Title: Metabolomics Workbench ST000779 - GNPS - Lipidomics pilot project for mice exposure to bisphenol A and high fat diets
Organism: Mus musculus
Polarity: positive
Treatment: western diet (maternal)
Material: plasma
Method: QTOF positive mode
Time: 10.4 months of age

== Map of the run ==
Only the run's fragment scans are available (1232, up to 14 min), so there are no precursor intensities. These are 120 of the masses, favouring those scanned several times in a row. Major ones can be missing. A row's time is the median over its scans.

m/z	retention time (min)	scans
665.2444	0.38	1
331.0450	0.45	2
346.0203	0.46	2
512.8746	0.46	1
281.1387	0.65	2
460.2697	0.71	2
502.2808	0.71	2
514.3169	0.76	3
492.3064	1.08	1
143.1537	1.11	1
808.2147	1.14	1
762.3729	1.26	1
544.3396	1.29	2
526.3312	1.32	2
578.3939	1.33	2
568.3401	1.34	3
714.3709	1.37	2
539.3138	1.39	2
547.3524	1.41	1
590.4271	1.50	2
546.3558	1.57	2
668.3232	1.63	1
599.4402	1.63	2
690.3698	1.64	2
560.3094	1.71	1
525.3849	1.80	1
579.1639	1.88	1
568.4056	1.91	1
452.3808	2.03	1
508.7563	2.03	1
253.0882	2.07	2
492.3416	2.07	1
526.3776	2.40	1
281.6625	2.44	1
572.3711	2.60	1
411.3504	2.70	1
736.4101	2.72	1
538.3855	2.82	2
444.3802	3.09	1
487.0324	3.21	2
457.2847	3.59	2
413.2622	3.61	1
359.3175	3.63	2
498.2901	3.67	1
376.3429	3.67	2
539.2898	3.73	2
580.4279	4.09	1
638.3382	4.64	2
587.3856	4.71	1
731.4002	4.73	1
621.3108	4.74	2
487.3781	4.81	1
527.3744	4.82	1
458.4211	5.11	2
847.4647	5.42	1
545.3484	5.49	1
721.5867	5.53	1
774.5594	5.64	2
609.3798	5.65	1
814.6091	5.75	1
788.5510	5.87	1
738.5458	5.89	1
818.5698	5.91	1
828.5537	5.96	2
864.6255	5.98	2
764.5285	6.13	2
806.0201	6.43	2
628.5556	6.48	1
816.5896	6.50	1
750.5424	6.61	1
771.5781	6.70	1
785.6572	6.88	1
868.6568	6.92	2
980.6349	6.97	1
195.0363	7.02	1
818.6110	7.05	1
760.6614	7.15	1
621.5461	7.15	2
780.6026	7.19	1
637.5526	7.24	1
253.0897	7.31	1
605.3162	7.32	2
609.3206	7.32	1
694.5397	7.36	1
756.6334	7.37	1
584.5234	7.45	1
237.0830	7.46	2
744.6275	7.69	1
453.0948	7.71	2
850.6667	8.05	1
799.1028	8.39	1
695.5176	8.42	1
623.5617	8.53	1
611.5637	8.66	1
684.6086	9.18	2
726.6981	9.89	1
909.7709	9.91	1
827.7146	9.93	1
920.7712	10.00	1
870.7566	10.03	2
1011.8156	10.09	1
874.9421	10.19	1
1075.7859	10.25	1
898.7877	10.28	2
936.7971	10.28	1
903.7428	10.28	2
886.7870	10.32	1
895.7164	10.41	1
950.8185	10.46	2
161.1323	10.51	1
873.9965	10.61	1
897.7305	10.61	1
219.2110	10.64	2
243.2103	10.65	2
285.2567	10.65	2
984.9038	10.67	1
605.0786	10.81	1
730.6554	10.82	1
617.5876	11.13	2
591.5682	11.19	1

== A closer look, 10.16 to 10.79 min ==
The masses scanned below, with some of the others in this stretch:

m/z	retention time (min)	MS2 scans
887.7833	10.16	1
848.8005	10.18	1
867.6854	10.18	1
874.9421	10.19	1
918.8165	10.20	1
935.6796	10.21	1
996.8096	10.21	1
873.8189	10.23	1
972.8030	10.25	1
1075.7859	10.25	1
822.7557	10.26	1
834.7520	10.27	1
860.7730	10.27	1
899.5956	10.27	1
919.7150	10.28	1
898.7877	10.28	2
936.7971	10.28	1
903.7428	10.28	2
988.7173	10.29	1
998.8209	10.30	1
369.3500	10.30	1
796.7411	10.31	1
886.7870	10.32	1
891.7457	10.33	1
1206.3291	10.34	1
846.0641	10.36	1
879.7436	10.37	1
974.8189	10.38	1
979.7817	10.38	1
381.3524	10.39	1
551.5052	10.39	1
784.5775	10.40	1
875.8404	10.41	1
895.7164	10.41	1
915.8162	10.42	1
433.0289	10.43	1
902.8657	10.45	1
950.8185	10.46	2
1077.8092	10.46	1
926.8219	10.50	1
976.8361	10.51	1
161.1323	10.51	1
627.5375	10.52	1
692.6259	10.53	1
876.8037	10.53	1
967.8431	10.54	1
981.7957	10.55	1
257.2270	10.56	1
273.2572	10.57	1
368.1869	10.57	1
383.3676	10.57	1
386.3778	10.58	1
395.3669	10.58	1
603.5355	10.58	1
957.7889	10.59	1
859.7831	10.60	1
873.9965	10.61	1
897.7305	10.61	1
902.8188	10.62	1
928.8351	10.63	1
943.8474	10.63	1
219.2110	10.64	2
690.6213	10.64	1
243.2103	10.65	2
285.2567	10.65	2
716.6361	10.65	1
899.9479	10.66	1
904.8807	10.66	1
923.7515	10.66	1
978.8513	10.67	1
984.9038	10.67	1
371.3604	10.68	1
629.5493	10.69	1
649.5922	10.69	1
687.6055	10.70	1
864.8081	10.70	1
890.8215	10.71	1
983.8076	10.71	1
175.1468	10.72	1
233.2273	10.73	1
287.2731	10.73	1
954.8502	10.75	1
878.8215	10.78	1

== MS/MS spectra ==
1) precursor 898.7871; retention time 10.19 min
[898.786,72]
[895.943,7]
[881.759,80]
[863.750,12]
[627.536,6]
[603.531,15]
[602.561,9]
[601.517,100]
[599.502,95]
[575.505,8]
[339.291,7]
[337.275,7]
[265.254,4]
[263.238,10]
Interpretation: Level 3: TG 54:5 | C57H100O6 | [M+NH4]+.
Peaks:
- 898.786 C57H104NO6+ precursor
- 881.759 C57H101O6+
- 863.750 C57H99O5+
- 627.536 C41H71O4+
- 601.517 C39H69O4+
- 599.502 C39H67O4+
- 575.505 C37H67O4+
- 339.291 C21H39O3+
- 337.275 C21H37O3+
- 265.254 C18H33O+
- 263.238 C18H31O+

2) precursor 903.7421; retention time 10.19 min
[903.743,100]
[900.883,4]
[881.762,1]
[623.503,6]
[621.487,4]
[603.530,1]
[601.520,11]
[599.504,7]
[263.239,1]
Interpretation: Appears at about the same time as scan 1, and the two masses fit one molecule, C57H100O6, as [M+NH4]+ there and [M+Na]+ here. The ion is then C57H100NaO6+.
Peaks:
- 903.743 C57H100NaO6+ precursor
- 263.239 C18H31O+

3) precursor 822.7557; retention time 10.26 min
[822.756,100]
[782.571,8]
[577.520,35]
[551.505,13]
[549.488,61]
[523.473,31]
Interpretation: triacylglycerol; TG 48:1; C51H96O6; [M+NH4]+.
Peaks:
- 822.756 C51H100NO6+ precursor
- 577.520 C37H69O4+
- 551.505 C35H67O4+
- 549.488 C35H65O4+
- 523.473 C33H63O4+

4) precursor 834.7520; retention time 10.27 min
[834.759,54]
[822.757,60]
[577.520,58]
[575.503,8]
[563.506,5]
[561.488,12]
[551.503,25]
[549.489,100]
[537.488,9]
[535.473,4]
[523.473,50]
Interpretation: Best ion formula, uncertain: C52H100NO6+. (p = 0.84). Likely class: Glycerolipids. A better scan would help confirm this.
Peaks:
- 834.759 C52H100NO6+ precursor
- 577.520 C37H69O4+
- 575.503 C37H67O4+
- 563.506 C36H67O4+
- 561.488 C36H65O4+
- 551.503 C35H67O4+
- 549.489 C35H65O4+
- 537.488 C34H65O4+
- 535.473 C34H63O4+
- 523.473 C33H63O4+

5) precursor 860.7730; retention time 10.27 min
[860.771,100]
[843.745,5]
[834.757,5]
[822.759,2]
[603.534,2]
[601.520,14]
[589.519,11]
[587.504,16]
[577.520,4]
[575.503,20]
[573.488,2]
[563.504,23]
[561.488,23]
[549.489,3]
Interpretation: [M+NH4]+ of TG 51:3, C54H98O6 (rule-based lipid annotation).
Peaks:
- 860.771 C54H102NO6+ precursor
- 843.745 C54H99O6+
- 834.757 C52H100NO6+
- 822.759 C51H100NO6+
- 603.534 C39H71O4+
- 601.520 C39H69O4+
- 589.519 C38H69O4+
- 587.504 C38H67O4+
- 577.520 C37H69O4+
- 575.503 C37H67O4+
- 573.488 C37H65O4+
- 563.504 C36H67O4+
- 561.488 C36H65O4+
- 549.489 C35H65O4+

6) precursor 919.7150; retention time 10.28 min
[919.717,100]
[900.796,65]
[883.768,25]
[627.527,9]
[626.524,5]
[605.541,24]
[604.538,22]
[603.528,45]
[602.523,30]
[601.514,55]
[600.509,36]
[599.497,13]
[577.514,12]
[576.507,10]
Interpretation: Appears at about the same time as scan 1, and together they fit one molecule, C57H100O6, as [M+NH4]+ there and [M+K]+ here. The ion is then C57H100KO6+.
Peaks:
- 919.717 C57H100KO6+ precursor
- 627.527 C43H72K+
- 605.541 C41H74K+
- 604.538 C41H73K+•
- 603.528 C41H72K+
- 602.523 C41H71K+•
- 601.514 C41H70K+
- 600.509 C41H69K+•
- 599.497 C41H68K+
- 577.514 C39H70K+
- 576.507 C39H69K+•

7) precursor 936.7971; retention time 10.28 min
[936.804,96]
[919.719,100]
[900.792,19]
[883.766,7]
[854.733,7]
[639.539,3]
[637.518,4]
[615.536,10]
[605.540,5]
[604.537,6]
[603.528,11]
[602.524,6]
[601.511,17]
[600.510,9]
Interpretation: Best ion formula, uncertain: C60H104NO6+. The selected precursor is its M+2 isotope peak.

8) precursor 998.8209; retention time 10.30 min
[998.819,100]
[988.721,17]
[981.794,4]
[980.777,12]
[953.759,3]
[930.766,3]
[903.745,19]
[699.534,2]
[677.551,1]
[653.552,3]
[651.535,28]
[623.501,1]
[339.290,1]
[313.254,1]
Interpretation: [M+NH4]+ of TG 62:11, C65H104O6 (rule-based lipid annotation).
Peaks:
- 998.819 C65H108NO6+ precursor
- 981.794 C65H105O6+
- 953.759 C63H101O6+
- 930.766 C61H102O6+•
- 903.745 C59H99O6+
- 699.534 C47H71O4+
- 653.552 C43H73O4+
- 651.535 C43H71O4+
- 339.290 C21H39O3+
- 313.254 C22H33O+

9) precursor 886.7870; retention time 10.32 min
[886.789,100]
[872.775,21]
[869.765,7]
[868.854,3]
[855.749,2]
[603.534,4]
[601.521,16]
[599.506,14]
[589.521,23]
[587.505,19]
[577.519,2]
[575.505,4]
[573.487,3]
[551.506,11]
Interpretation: Ion formula C56H104NO6+; adduct and structure open. (p = 0.99). Likely class: Glycerolipids.
Peaks:
- 886.789 C56H104NO6+ precursor
- 872.775 C55H102NO6+
- 869.765 C56H101O6+
- 855.749 C55H99O6+
- 603.534 C39H71O4+
- 601.521 C39H69O4+
- 599.506 C39H67O4+
- 589.521 C38H69O4+
- 587.505 C38H67O4+
- 577.519 C37H69O4+
- 575.505 C37H67O4+
- 573.487 C37H65O4+
- 551.506 C35H67O4+

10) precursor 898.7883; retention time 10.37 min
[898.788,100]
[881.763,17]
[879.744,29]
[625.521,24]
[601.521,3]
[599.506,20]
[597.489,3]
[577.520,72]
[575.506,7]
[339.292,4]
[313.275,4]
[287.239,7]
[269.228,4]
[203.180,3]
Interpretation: Level 3: TG 54:5 | C57H100O6 | [M+NH4]+. Only the total of carbons and double bonds is known.
Peaks:
- 898.788 C57H104NO6+ precursor
- 881.763 C57H101O6+
- 625.521 C41H69O4+
- 601.521 C39H69O4+
- 599.506 C39H67O4+
- 597.489 C39H65O4+
- 577.520 C37H69O4+
- 575.506 C37H67O4+
- 339.292 C21H39O3+
- 313.275 C19H37O3+
- 287.239 C20H31O+
- 269.228 C20H29+
- 203.180 C15H23+

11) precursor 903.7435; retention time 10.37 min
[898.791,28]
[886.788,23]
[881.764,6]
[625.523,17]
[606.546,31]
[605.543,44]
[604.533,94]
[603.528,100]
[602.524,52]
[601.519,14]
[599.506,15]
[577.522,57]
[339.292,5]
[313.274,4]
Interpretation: Appears at about the same time as scan 1, and the two masses fit one molecule, C57H100O6, as [M+NH4]+ there and [M+Na]+ here. So this ion is probably C57H100NaO6+.

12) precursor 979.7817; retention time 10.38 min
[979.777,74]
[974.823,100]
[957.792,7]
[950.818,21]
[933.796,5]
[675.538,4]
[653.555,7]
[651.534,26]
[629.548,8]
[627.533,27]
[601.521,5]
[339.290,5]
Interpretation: Best ion formula, uncertain: C63H104NaO6+. This ion alone may not settle the call.

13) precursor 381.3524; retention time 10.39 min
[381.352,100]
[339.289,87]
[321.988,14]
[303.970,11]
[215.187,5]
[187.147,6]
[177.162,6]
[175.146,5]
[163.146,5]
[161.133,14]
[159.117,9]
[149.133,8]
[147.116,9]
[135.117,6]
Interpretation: Best ion formula, uncertain: C28H45+. A better scan would help confirm this.

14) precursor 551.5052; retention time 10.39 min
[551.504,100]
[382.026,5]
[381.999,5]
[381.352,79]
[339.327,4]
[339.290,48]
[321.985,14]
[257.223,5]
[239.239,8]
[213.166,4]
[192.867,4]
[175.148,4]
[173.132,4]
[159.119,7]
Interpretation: Best ion formula, uncertain: C35H67O4+.

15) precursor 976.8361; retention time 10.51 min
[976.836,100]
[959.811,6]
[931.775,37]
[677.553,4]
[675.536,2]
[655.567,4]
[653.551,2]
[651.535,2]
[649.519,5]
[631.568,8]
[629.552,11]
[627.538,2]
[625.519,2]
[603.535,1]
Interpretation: triacylglycerol; TG 60:8; C63H106O6; [M+NH4]+.
Peaks:
- 976.836 C63H110NO6+ precursor
- 959.811 C63H107O6+
- 931.775 C61H103O6+
- 677.553 C45H73O4+
- 675.536 C45H71O4+
- 655.567 C43H75O4+
- 653.551 C43H73O4+
- 651.535 C43H71O4+
- 649.519 C43H69O4+
- 631.568 C41H75O4+
- 629.552 C41H73O4+
- 627.538 C41H71O4+
- 625.519 C41H69O4+

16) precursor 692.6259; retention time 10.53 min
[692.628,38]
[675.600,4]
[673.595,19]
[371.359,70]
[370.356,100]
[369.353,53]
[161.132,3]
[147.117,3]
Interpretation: Best ion formula, uncertain: C47H80NO2+. The selected precursor is its M+2 isotope peak.

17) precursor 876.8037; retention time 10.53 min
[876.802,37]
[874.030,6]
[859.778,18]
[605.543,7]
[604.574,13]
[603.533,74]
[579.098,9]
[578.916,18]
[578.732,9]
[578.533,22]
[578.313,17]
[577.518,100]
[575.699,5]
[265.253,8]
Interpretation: [M+NH4]+ of TG 52:2, C55H102O6 (rule-based lipid annotation).
Peaks:
- 876.802 C55H106NO6+ precursor
- 859.778 C55H103O6+
- 603.533 C39H71O4+
- 577.518 C37H69O4+
- 265.253 C18H33O+

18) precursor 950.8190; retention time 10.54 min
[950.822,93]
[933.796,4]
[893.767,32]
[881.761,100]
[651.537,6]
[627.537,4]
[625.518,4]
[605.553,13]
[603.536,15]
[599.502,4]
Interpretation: Best ion formula, uncertain: C61H108NO6+.
Peaks:
- 950.822 C61H108NO6+ precursor
- 933.796 C61H105O6+
- 893.767 C58H101O6+
- 881.761 C57H101O6+
- 651.537 C43H71O4+
- 605.553 C39H73O4+
- 603.536 C39H71O4+

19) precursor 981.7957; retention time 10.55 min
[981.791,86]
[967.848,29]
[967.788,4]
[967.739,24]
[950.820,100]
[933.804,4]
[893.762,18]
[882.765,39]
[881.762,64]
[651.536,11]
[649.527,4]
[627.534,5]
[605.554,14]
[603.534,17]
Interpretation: Appears at about the same time as scan 15, and together they fit one molecule, C63H106O6, as [M+NH4]+ there and [M+Na]+ here. So this ion is probably C63H106NaO6+.

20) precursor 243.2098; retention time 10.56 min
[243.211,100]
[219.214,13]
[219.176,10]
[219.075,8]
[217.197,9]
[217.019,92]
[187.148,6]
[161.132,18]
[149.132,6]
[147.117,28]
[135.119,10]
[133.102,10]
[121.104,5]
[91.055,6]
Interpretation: Best ion formula, uncertain: C18H27+. A better scan would help confirm this.

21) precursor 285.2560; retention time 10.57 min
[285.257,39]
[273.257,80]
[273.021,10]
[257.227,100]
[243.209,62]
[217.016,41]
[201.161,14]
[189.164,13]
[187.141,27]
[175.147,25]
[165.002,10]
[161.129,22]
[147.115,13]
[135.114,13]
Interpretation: Best ion formula, uncertain: C21H33+. A better scan would help confirm this.

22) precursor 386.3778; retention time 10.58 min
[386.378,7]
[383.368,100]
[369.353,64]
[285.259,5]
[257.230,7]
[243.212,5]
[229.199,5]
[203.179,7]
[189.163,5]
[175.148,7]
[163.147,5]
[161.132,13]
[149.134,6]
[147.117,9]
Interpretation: Precursor loses NH3 to 369.353. Low-mass fragments fit 149.134 C11H17+, 147.117 C11H15+.

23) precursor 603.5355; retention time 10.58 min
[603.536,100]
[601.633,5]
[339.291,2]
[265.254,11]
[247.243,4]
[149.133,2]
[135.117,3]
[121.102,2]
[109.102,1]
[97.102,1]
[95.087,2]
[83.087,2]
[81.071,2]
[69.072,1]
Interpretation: Best ion formula, uncertain: C39H71O4+. (p = 0.85). Likely class: Glycerolipids.
Peaks:
- 603.536 C39H71O4+ precursor
- 339.291 C21H39O3+
- 265.254 C18H33O+
- 247.243 C18H31+
- 149.133 C11H17+
- 135.117 C10H15+
- 121.102 C9H13+
- 109.102 C8H13+
- 97.102 C7H13+
- 95.087 C7H11+

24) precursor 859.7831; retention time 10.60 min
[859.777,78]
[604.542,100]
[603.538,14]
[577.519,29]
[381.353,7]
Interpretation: Elutes with scan 17, and the two masses fit one molecule, C55H102O6, as [M+NH4]+ there and [M+H]+ here. That would make the ion C55H103O6+.
Peaks:
- 859.777 C55H103O6+ precursor
- 604.542 C39H72O4+•
- 603.538 C39H71O4+
- 577.519 C37H69O4+
- 381.353 C28H45+

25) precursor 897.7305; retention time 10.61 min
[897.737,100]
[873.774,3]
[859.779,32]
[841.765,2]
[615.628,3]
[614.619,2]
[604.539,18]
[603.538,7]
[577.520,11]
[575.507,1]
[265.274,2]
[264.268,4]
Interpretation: Appears at about the same time as scan 17, and the two masses fit one molecule, C55H102O6, as [M+NH4]+ there and [M+K]+ here. So this ion is probably C55H102KO6+.

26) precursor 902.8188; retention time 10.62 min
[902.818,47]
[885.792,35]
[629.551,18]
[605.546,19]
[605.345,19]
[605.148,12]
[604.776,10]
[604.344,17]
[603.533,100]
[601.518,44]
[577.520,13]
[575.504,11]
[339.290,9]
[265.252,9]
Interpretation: [M+NH4]+ of TG 54:3, C57H104O6 (rule-based lipid annotation).
Peaks:
- 902.818 C57H108NO6+ precursor
- 885.792 C57H105O6+
- 629.551 C41H73O4+
- 603.533 C39H71O4+
- 601.518 C39H69O4+
- 577.520 C37H69O4+
- 575.504 C37H67O4+
- 339.290 C21H39O3+
- 265.252 C18H33O+

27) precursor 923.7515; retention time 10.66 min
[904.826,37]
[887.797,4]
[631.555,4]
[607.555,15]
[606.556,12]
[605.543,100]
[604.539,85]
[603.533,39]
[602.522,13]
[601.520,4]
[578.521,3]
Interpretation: Elutes with scan 26, and together they fit one molecule, C57H104O6, as [M+NH4]+ there and [M+K]+ here. The ion is then C57H104KO6+.
Peaks:
- 605.543 C41H74K+
- 604.539 C41H73K+•
- 602.522 C41H71K+•
- 601.520 C39H69O4+

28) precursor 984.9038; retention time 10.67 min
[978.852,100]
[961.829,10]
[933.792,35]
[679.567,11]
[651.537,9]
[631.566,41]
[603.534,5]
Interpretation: Ion formula C63H118NO6+; adduct and structure open.

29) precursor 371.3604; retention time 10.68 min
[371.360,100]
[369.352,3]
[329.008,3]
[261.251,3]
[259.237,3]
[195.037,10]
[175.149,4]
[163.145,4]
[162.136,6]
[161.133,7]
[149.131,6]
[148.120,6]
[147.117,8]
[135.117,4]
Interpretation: Low-mass fragments fit 161.133 C12H17+, 147.117 C11H15+, 135.117 C10H15+.

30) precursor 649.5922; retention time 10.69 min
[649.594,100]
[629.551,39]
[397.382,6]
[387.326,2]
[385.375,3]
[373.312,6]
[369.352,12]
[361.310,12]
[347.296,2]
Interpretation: Best ion formula, uncertain: C45H77O2+.

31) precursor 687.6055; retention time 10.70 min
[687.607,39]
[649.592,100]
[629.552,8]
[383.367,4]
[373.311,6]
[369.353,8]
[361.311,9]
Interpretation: Candidate ion formulas, none certain: C43H79N2O4+ 0.57. Assuming C43H79N2O4+: assigned product ions: 649.592 C40H77N2O4+, 629.552 C41H73O4+, 373.311 C25H41O2+, 369.353 C27H45+, 361.311 C24H41O2+.

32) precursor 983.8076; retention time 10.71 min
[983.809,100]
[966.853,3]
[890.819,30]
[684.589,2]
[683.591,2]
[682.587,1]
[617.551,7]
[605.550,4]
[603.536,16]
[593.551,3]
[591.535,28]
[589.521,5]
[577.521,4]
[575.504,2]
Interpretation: Best ion formula, uncertain: C63H108NaO6+.

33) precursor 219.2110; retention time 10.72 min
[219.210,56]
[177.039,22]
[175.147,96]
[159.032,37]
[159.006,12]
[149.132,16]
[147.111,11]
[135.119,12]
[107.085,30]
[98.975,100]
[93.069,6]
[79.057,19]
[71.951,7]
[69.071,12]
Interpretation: Best ion formula, uncertain: C16H27+. Possibly formed in the source.

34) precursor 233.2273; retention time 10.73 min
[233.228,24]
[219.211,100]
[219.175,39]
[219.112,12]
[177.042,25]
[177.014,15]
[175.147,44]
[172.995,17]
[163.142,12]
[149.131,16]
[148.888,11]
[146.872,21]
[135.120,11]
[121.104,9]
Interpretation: Best ion formula, uncertain: C17H29+. Much of the strong signal is not assigned to this ion.

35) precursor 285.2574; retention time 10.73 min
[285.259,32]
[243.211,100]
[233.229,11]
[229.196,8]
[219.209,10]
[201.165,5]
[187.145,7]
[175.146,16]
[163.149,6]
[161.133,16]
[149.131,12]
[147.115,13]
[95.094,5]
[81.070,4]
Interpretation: Best ion formula, uncertain: C21H33+. (p = 0.78).
Peaks:
- 285.259 C21H33+ precursor
- 243.211 C18H27+
- 233.229 C17H29+
- 229.196 C17H25+
- 201.165 C15H21+
- 163.149 C12H19+
- 161.133 C12H17+
- 81.070 C6H9+

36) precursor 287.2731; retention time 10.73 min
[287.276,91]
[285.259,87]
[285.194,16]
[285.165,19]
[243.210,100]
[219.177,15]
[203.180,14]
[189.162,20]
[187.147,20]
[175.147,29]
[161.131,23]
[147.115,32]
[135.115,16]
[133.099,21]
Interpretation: Best ion formula, uncertain: C21H35+.

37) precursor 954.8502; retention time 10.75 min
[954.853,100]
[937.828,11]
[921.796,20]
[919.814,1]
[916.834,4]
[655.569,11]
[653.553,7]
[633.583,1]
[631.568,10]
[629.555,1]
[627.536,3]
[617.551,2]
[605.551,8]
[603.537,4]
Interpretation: Ion formula C61H112NO6+; adduct and structure open. (p = 0.99). Likely class: Glycerolipids.
Peaks:
- 954.853 C61H112NO6+ precursor
- 937.828 C61H109O6+
- 919.814 C61H107O5+
- 916.834 C58H110NO6+
- 655.569 C43H75O4+
- 653.553 C43H73O4+
- 633.583 C41H77O4+
- 631.568 C41H75O4+
- 629.555 C41H73O4+
- 627.536 C41H71O4+
- 617.551 C40H73O4+
- 605.551 C39H73O4+
- 603.537 C39H71O4+

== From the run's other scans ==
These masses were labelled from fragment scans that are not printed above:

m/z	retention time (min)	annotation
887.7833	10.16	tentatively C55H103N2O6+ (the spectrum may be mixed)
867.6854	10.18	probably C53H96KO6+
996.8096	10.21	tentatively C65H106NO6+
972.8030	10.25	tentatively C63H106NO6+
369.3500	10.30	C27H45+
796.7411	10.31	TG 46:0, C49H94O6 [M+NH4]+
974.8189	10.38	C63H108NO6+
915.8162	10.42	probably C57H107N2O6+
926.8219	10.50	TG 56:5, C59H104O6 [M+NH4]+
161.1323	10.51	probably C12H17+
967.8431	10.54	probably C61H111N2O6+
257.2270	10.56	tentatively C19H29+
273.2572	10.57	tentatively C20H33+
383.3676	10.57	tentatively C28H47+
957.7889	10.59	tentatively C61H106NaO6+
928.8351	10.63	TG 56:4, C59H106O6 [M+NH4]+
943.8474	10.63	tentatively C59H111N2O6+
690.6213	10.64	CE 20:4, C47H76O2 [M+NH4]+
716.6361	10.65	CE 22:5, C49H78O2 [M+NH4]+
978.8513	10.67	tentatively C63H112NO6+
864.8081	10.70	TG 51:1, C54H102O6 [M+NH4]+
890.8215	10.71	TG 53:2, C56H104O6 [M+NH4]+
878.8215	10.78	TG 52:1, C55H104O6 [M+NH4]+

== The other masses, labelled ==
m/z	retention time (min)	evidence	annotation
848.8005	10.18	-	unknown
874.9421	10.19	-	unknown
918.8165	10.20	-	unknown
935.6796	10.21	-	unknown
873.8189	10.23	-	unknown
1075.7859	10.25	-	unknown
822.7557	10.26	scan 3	TG 48:1, C51H96O6 [M+NH4]+
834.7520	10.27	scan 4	tentatively C52H100NO6+
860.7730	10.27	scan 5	TG 51:3, C54H98O6 [M+NH4]+
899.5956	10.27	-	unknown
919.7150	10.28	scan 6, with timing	probably [M+K]+ of the molecule that gives 898.7877 (TG 54:5)
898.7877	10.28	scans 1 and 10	TG 54:5, C57H100O6 [M+NH4]+
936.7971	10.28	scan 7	perhaps an isotope peak of C60H104NO6+
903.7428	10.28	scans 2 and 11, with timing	probably [M+Na]+ of the molecule that gives 898.7877 (TG 54:5)
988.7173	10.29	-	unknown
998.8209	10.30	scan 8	TG 62:11, C65H104O6 [M+NH4]+
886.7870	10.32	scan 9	C56H104NO6+
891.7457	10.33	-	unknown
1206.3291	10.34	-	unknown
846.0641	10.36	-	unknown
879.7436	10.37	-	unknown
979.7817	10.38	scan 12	tentatively C63H104NaO6+
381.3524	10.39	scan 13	tentatively C28H45+
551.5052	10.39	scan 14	tentatively C35H67O4+
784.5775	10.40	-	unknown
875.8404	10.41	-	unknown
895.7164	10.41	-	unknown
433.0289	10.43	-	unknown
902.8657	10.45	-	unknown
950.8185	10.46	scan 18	tentatively C61H108NO6+
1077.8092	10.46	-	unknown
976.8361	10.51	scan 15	TG 60:8, C63H106O6 [M+NH4]+
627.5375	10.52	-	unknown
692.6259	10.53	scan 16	perhaps an isotope peak of C47H80NO2+
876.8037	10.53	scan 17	TG 52:2, C55H102O6 [M+NH4]+
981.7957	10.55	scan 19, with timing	probably [M+Na]+ of the molecule that gives 976.8361 (TG 60:8)
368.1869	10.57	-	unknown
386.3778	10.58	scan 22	unknown
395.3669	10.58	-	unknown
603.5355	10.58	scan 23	tentatively C39H71O4+
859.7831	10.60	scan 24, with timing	probably [M+H]+ of the molecule that gives 876.8037 (TG 52:2)
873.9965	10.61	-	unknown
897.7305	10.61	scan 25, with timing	probably [M+K]+ of the molecule that gives 876.8037 (TG 52:2)
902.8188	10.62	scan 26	TG 54:3, C57H104O6 [M+NH4]+
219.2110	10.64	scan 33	tentatively C16H27+
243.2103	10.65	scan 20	tentatively C18H27+
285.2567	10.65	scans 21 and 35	tentatively C21H33+
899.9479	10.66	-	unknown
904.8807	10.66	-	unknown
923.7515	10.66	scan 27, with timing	probably [M+K]+ of the molecule that gives 902.8188 (TG 54:3)
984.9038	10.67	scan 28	probably C63H118NO6+
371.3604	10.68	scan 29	unknown
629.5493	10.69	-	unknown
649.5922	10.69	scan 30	tentatively C45H77O2+
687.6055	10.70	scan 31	unknown
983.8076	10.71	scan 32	tentatively C63H108NaO6+
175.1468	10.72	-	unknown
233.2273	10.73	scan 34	tentatively C17H29+ (the spectrum may be mixed)
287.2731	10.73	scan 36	tentatively C21H35+
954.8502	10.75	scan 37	C61H112NO6+

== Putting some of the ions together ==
- At 10.28 min, 3 masses probably come from one molecule, TG 54:5 (C57H100O6): 898.7877 [M+NH4]+, 903.7428 [M+Na]+ and 919.7150 [M+K]+.
- At 10.51 min, 2 masses probably come from one molecule, TG 60:8 (C63H106O6): 976.8361 [M+NH4]+ and 981.7957 [M+Na]+.
- At 10.53 min, 3 masses probably come from one molecule, TG 52:2 (C55H102O6): 876.8037 [M+NH4]+, 859.7831 [M+H]+ and 897.7305 [M+K]+.
- At 10.62 min, 2 masses probably come from one molecule, TG 54:3 (C57H104O6): 902.8188 [M+NH4]+ and 923.7515 [M+K]+.